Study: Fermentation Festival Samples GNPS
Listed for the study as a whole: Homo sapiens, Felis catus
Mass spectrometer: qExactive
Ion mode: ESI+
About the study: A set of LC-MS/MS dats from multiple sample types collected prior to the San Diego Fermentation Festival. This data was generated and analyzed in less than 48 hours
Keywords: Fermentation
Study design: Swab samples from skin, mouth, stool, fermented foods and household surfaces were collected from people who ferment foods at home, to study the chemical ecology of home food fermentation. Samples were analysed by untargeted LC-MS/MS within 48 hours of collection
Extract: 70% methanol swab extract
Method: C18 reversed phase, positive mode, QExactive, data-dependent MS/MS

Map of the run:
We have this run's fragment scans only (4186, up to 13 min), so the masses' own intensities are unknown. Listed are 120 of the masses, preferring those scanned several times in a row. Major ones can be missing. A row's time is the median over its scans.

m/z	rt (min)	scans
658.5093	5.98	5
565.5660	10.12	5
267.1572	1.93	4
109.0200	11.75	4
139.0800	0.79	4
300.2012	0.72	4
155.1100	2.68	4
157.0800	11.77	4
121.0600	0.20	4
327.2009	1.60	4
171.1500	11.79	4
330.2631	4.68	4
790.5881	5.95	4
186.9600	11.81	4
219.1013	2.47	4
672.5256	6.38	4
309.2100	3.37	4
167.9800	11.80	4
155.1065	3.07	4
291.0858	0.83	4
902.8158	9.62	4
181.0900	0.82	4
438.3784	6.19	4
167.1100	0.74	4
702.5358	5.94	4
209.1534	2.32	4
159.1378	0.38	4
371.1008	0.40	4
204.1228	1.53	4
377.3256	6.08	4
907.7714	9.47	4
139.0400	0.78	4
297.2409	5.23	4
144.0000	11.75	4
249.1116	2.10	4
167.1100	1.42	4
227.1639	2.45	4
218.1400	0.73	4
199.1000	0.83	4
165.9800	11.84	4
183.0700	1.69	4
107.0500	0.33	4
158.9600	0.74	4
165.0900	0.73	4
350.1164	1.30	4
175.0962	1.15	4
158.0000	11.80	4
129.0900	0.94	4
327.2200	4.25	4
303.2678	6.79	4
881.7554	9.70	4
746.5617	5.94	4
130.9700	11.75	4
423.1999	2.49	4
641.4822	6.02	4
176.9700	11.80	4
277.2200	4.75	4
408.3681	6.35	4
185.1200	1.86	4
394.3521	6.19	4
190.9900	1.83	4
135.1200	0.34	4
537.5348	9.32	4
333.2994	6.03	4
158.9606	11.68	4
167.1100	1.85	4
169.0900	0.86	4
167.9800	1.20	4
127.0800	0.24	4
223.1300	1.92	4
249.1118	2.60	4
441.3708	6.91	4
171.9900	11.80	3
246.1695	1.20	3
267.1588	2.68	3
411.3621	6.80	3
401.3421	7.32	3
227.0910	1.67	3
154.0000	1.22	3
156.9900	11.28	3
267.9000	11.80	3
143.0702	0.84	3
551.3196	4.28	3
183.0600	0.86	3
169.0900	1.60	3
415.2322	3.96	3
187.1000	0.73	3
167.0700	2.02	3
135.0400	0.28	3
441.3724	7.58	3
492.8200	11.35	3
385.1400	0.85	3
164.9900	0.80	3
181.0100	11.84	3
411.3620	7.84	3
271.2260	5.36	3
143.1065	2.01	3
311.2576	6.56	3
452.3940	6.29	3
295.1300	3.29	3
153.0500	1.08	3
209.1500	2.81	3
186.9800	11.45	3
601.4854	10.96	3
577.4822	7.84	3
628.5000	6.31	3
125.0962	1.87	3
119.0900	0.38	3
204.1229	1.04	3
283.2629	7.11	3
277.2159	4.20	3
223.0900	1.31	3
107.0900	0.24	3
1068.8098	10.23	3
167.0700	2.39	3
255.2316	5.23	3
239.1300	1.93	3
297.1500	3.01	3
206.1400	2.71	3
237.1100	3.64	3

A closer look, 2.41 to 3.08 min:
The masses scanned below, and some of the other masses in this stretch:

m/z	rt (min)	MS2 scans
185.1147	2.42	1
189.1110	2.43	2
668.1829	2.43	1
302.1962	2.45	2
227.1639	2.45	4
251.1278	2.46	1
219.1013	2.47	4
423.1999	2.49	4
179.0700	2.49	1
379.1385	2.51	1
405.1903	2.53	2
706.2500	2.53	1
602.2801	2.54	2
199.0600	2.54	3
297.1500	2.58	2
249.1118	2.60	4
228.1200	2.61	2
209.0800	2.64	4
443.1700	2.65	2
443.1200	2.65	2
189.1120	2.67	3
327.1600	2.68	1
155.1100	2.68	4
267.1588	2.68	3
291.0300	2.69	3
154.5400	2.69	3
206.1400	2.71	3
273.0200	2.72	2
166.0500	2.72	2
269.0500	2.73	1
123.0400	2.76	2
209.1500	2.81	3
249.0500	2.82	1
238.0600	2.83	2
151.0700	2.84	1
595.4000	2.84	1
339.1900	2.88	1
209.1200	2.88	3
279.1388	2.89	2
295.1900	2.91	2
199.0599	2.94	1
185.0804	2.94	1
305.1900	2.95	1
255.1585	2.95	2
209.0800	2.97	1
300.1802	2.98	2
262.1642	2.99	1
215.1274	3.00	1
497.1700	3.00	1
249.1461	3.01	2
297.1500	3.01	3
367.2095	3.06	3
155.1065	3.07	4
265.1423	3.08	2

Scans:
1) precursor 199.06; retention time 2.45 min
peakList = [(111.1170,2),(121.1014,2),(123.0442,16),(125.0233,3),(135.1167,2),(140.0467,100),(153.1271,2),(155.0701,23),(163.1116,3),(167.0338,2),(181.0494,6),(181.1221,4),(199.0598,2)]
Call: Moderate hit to Syringic acid, c1(O)c(OC)cc(C(=O)O)cc1OC; C9H10O5 as [M+H]+. The formula is firmer than the structure.
Annotated peaks:
199.0598 precursor
181.0494 C9H9O4+ (loss of H2O)
167.0338 C8H7O4+ (loss of CH4O)
155.0701 C8H11O3+ (loss of CO2)
140.0467 C7H8O3+•
125.0233 C6H5O3+ (loss of C3H6O2)
123.0442 C7H7O2+ (loss of C2H4O3)

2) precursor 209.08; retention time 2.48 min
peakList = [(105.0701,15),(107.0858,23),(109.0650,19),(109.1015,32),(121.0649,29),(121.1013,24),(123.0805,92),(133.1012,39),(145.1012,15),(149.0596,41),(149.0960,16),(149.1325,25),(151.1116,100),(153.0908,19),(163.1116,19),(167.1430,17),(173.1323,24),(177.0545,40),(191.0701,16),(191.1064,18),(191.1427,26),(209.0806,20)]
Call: [M+H-H2O]+ of Genipin (C11H14O5); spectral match. COC(=O)C1=COC(O)C2C(CO)=CCC12.
Annotated peaks:
209.0806 precursor
191.0701 C11H11O3+ (loss of H2O)
177.0545 C10H9O3+ (loss of CH4O)
153.0908 C9H13O2+ (loss of C2O2)
149.0596 C9H9O2+ (loss of C2H4O2)
123.0805 C8H11O+ (loss of C3H2O3)
121.0649 C8H9O+ (loss of C3H4O3)
109.1015 C8H13+ (loss of C3O4)
109.0650 C7H9O+ (loss of C4H4O3)
107.0858 C8H11+ (loss of C3H2O4)
105.0701 C8H9+ (loss of C3H4O4)

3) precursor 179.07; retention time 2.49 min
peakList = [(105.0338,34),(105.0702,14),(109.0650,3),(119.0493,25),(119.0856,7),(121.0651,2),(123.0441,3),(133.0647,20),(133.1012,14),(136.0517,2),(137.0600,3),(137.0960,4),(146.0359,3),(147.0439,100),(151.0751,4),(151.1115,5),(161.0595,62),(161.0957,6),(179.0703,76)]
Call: Formula C10H10O3, ion [M+H]+. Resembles Coniferyl aldehyde (COc1cc(C=CC=O)ccc1O) but not peak for peak; possibly an isomer.
Annotated peaks:
179.0703 precursor
161.0595 C10H9O2+ (loss of H2O)
151.0751 C9H11O2+ (loss of CO)
147.0439 C9H7O2+ (loss of CH4O)
133.0647 C9H9O+ (loss of CH2O2)
123.0441 C7H7O2+ (loss of C3H4O)
119.0493 C8H7O+ (loss of C2H4O2)
105.0702 C8H9+ (loss of C2H2O3)

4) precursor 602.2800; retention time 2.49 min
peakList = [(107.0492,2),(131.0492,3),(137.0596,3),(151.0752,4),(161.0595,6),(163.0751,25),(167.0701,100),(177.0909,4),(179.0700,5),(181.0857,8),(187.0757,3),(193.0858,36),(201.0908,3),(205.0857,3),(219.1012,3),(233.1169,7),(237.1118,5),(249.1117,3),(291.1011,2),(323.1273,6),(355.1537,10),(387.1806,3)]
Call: No annotation.

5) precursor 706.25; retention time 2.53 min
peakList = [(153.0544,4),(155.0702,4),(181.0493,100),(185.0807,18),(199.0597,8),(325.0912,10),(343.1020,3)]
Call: No confident match or formula.

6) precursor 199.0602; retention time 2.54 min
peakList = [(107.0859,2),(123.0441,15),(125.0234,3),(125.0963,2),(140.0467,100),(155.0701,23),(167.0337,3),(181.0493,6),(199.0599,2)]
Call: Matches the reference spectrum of Syringic acid. Formula C9H10O5, ion [M+H]+, structure COc1cc(C(=O)O)cc(OC)c1O.
Annotated peaks:
199.0599 precursor
181.0493 C9H9O4+ (loss of H2O)
167.0337 C8H7O4+ (loss of CH4O)
155.0701 C8H11O3+ (loss of CO2)
140.0467 C7H8O3+•
125.0234 C6H5O3+ (loss of C3H6O2)
123.0441 C7H7O2+ (loss of C2H4O3)

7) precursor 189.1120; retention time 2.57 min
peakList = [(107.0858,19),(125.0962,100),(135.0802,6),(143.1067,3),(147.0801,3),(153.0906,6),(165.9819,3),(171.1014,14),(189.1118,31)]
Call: C9H16O4, [M+H]+: Azelaic acid or an isomer (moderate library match). O=C(O)CCCCCCCC(=O)O.
Annotated peaks:
189.1118 precursor
171.1014 C9H15O3+ (loss of H2O)
153.0906 C9H13O2+ (loss of 2 H2O)
143.1067 C8H15O2+ (loss of CH2O2)
135.0802 C9H11O+ (loss of 3 H2O)
125.0962 C8H13O+ (loss of CH2O2 + H2O)
107.0858 C8H11+

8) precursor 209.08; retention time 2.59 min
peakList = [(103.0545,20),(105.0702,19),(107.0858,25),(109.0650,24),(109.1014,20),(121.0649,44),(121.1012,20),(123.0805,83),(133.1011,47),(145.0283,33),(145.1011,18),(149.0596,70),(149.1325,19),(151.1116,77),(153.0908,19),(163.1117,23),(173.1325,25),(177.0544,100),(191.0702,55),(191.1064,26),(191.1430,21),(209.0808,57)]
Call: Level 2: Genipin | C11H14O5 | [M+H-H2O]+ | COC(=O)C1=COC(O)C2C(CO)=CCC12.
Annotated peaks:
209.0808 precursor
191.0702 C11H11O3+ (loss of H2O)
177.0544 C10H9O3+ (loss of CH4O)
153.0908 C9H13O2+ (loss of C2O2)
149.0596 C9H9O2+ (loss of C2H4O2)
123.0805 C8H11O+ (loss of C3H2O3)
121.0649 C8H9O+ (loss of C3H4O3)
109.1014 C8H13+ (loss of C3O4)
109.0650 C7H9O+ (loss of C4H4O3)
107.0858 C8H11+ (loss of C3H2O4)
105.0702 C8H9+ (loss of C3H4O4)
103.0545 C8H7+ (loss of C3H6O4)

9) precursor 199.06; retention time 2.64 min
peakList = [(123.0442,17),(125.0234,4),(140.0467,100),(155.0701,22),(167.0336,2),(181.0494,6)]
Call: [M+H]+ of Syringic acid (C9H10O5); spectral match. COc1cc(C(=O)O)cc(OC)c1O.
Annotated peaks:
181.0494 C9H9O4+ (loss of H2O)
167.0336 C8H7O4+ (loss of CH4O)
155.0701 C8H11O3+ (loss of CO2)
140.0467 C7H8O3+•
125.0234 C6H5O3+ (loss of C3H6O2)
123.0442 C7H7O2+ (loss of C2H4O3)

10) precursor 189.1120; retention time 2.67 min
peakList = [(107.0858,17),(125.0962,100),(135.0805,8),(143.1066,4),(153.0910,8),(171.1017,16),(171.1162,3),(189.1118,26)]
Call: Tentative: Azelaic acid (C9H16O4, [M+H]+), O=C(O)CCCCCCCC(=O)O, or a close isomer.
Annotated peaks:
189.1118 precursor
171.1017 C9H15O3+ (loss of H2O)
153.0910 C9H13O2+ (loss of 2 H2O)
143.1066 C8H15O2+ (loss of CH2O2)
135.0805 C9H11O+ (loss of 3 H2O)
125.0962 C8H13O+ (loss of CH2O2 + H2O)
107.0858 C8H11+

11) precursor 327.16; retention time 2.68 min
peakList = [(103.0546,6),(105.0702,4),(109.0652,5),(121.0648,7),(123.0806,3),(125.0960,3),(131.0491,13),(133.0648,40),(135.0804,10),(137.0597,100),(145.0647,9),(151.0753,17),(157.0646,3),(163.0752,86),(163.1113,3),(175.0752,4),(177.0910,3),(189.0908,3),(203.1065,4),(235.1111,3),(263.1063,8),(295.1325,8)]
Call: [M+H-2H2O]+ of Secoisolariciresinol (C20H26O6); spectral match. COc1cc(CC(CO)C(CO)Cc2ccc(O)c(OC)c2)ccc1O.
Annotated peaks:
295.1325 C19H19O3+ (loss of CH4O)
263.1063 C18H15O2+
235.1111 C17H15O+ (loss of C3H8O3)
203.1065 C13H15O2+ (loss of C7H8O2)
189.0908 C12H13O2+ (loss of C8H10O2)
177.0910 C11H13O2+ (loss of C9H10O2)
175.0752 C11H11O2+ (loss of C9H12O2)
163.0752 C10H11O2+ (loss of C10H12O2)
157.0646 C11H9O+ (loss of C9H14O3)
151.0753 C9H11O2+ (loss of C11H12O2)
145.0647 C10H9O+ (loss of C10H14O3)
137.0597 C8H9O2+ (loss of C12H14O2)
135.0804 C9H11O+ (loss of C11H12O3)
133.0648 C9H9O+ (loss of C11H14O3)
131.0491 C9H7O+ (loss of C11H16O3)
123.0806 C8H11O+
121.0648 C8H9O+
109.0652 C7H9O+
105.0702 C8H9+
103.0546 C8H7+

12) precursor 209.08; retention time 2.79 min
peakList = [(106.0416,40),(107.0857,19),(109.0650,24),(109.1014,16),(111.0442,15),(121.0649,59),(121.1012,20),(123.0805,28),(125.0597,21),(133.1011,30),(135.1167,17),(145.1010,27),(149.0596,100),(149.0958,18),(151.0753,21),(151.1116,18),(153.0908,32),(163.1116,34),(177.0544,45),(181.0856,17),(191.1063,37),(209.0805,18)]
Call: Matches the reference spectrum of Genipin. Formula C11H14O5, ion [M+H-H2O]+, structure COC(=O)C1=COC(O)C2C(CO)=CCC12.
Annotated peaks:
209.0805 precursor
181.0856 C10H13O3+ (loss of CO)
177.0544 C10H9O3+ (loss of CH4O)
153.0908 C9H13O2+ (loss of C2O2)
151.0753 C9H11O2+ (loss of C2H2O2)
149.0596 C9H9O2+ (loss of C2H4O2)
125.0597 C7H9O2+ (loss of C4H4O2)
123.0805 C8H11O+ (loss of C3H2O3)
121.0649 C8H9O+ (loss of C3H4O3)
111.0442 C6H7O2+ (loss of C5H6O2)
109.1014 C8H13+ (loss of C3O4)
109.0650 C7H9O+ (loss of C4H4O3)
107.0857 C8H11+ (loss of C3H2O4)
106.0416 C7H6O+•

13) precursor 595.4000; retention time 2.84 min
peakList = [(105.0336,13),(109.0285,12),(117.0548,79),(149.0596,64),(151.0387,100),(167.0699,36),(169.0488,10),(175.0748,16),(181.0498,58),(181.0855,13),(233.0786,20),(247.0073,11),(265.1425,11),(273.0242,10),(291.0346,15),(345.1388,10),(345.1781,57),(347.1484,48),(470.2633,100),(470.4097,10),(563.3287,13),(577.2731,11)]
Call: Low-mass fragments fit 117.0548 C5H9O3+, 109.0285 C6H5O2+.

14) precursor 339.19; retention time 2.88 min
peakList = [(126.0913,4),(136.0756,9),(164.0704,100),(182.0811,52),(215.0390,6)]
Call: Low-mass fragments fit 136.0756 C8H10NO+.

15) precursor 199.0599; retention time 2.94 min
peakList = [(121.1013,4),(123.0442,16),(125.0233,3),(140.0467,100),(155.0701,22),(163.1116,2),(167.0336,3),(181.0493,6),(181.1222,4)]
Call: Syringic acid, C9H10O5, [M+H]+, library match (level 2). SMILES COc1cc(C(=O)O)cc(OC)c1O.
Annotated peaks:
181.0493 C9H9O4+ (loss of H2O)
167.0336 C8H7O4+ (loss of CH4O)
155.0701 C8H11O3+ (loss of CO2)
140.0467 C7H8O3+•
125.0233 C6H5O3+ (loss of C3H6O2)
123.0442 C7H7O2+ (loss of C2H4O3)

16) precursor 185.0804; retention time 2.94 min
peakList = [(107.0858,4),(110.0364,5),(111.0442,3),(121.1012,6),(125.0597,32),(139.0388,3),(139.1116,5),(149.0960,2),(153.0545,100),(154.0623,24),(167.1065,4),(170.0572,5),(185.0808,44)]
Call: 3,4,5-Trimethoxyphenol, C9H12O4, [M+H]+, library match (level 2). SMILES COc1cc(O)cc(OC)c1OC.
Annotated peaks:
185.0808 precursor
154.0623 C8H10O3+•
153.0545 C8H9O3+ (loss of CH4O)
139.0388 C7H7O3+ (loss of C2H6O)
125.0597 C7H9O2+ (loss of C2H4O2)
111.0442 C6H7O2+ (loss of C3H6O2)

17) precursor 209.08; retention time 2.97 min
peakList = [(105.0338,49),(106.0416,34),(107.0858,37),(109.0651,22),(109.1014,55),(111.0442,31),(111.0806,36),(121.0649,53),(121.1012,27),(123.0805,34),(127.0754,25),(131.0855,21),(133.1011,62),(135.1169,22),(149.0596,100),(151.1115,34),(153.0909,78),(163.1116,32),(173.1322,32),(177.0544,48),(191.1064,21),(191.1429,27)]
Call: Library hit: Genipin; C11H14O5; [M+H-H2O]+; COC(=O)C1=COC(O)C2C(CO)=CCC12.
Annotated peaks:
177.0544 C10H9O3+ (loss of CH4O)
153.0909 C9H13O2+ (loss of C2O2)
149.0596 C9H9O2+ (loss of C2H4O2)
131.0855 C10H11+ (loss of CH2O4)
127.0754 C7H11O2+ (loss of C4H2O2)
123.0805 C8H11O+ (loss of C3H2O3)
121.0649 C8H9O+ (loss of C3H4O3)
111.0806 C7H11O+ (loss of C4H2O3)
111.0442 C6H7O2+ (loss of C5H6O2)
109.1014 C8H13+ (loss of C3O4)
109.0651 C7H9O+ (loss of C4H4O3)
107.0858 C8H11+ (loss of C3H2O4)
106.0416 C7H6O+•
105.0338 C7H5O+ (loss of C4H8O3)

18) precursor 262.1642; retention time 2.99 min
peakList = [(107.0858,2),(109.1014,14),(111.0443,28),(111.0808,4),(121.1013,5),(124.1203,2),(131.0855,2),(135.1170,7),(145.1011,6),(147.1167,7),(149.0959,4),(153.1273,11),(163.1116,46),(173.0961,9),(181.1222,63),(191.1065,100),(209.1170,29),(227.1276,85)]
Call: Tentative: 4-Oxododecanedioic acid (C12H20O5, [M+NH4]+), O=C(O)CCCCCCCC(=O)CCC(=O)O, or a close isomer. In shorthand, FA 12:2;O3.
Annotated peaks:
227.1276 C12H19O4+ (loss of H2O + NH3)
209.1170 C12H17O3+ (loss of 2 H2O + NH3)
191.1065 C12H15O2+
181.1222 C11H17O2+
173.0961 C12H13O+
163.1116 C11H15O+
153.1273 C10H17O+ (loss of C2H7NO4)
149.0959 C10H13O+
147.1167 C11H15+
145.1011 C11H13+
135.1170 C10H15+
111.0808 C7H11O+ (loss of C5H13NO4)
111.0443 C6H7O2+
109.1014 C8H13+ (loss of C4H11NO5)
107.0858 C8H11+

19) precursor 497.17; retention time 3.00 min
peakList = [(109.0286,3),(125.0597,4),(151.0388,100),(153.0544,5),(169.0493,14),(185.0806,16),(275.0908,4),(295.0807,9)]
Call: Unknown.

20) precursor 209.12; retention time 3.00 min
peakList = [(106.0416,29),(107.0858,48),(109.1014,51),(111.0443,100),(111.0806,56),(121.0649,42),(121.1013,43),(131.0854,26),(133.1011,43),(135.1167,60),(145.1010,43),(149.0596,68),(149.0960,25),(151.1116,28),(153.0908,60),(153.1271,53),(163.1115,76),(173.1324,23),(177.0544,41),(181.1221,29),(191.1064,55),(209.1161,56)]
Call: No confident match or formula.

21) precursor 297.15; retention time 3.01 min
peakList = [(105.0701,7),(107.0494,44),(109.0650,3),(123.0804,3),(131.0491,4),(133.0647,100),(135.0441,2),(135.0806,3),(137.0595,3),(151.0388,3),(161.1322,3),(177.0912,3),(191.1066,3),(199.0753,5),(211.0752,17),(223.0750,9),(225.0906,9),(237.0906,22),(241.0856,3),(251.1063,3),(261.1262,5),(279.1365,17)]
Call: Low-mass fragments fit 107.0494 C7H7O+, 105.0701 C8H9+.

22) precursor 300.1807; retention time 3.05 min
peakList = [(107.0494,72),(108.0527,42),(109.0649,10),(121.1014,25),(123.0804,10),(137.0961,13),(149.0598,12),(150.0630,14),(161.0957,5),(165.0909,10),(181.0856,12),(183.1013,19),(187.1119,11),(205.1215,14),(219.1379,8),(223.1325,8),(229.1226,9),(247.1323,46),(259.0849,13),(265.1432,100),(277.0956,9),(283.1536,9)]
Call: Low-mass fragments fit 137.0961 C9H13O+, 123.0804 C8H11O+, 109.0649 C7H9O+, 107.0494 C7H7O+.

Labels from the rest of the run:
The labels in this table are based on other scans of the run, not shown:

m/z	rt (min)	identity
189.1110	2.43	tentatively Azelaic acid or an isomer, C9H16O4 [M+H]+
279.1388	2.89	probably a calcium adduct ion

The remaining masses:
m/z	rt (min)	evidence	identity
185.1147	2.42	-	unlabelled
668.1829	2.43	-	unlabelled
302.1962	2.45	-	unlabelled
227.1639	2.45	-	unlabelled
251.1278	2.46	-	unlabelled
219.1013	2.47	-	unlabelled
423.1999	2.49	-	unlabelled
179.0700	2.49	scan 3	tentatively Coniferyl aldehyde or an isomer, C10H10O3 [M+H]+
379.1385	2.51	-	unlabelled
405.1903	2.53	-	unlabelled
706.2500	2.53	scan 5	unlabelled
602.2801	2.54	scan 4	unlabelled
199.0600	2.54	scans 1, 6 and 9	putatively Syringic acid, C9H10O5 [M+H]+
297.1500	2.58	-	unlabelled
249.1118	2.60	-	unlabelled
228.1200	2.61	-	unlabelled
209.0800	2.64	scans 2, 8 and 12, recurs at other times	putatively Genipin, C11H14O5 [M+H-H2O]+ (perhaps background, or a peak's tail)
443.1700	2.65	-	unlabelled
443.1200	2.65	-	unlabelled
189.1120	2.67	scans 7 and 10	tentatively Azelaic acid or an isomer, C9H16O4 [M+H]+
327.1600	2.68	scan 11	putatively Secoisolariciresinol, C20H26O6 [M+H-2H2O]+
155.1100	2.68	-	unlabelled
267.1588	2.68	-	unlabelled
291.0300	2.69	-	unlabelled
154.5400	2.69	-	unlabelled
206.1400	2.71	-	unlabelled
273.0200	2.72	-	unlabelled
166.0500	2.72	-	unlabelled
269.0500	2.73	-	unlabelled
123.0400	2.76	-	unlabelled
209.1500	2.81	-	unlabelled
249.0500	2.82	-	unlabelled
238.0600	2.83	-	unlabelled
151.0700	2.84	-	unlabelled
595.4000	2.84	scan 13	unlabelled
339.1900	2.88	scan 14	unlabelled
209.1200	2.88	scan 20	unlabelled
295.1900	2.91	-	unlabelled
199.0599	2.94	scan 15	putatively Syringic acid, C9H10O5 [M+H]+
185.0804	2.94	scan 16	putatively 3,4,5-Trimethoxyphenol, C9H12O4 [M+H]+
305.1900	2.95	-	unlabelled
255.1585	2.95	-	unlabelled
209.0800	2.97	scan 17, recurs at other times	putatively Genipin, C11H14O5 [M+H-H2O]+ (perhaps background, or a peak's tail)
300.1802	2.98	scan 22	unlabelled
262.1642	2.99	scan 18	tentatively 4-Oxododecanedioic acid or an isomer, C12H20O5 [M+NH4]+
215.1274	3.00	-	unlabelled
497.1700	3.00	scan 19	unlabelled
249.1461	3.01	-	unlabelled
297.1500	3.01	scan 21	unlabelled
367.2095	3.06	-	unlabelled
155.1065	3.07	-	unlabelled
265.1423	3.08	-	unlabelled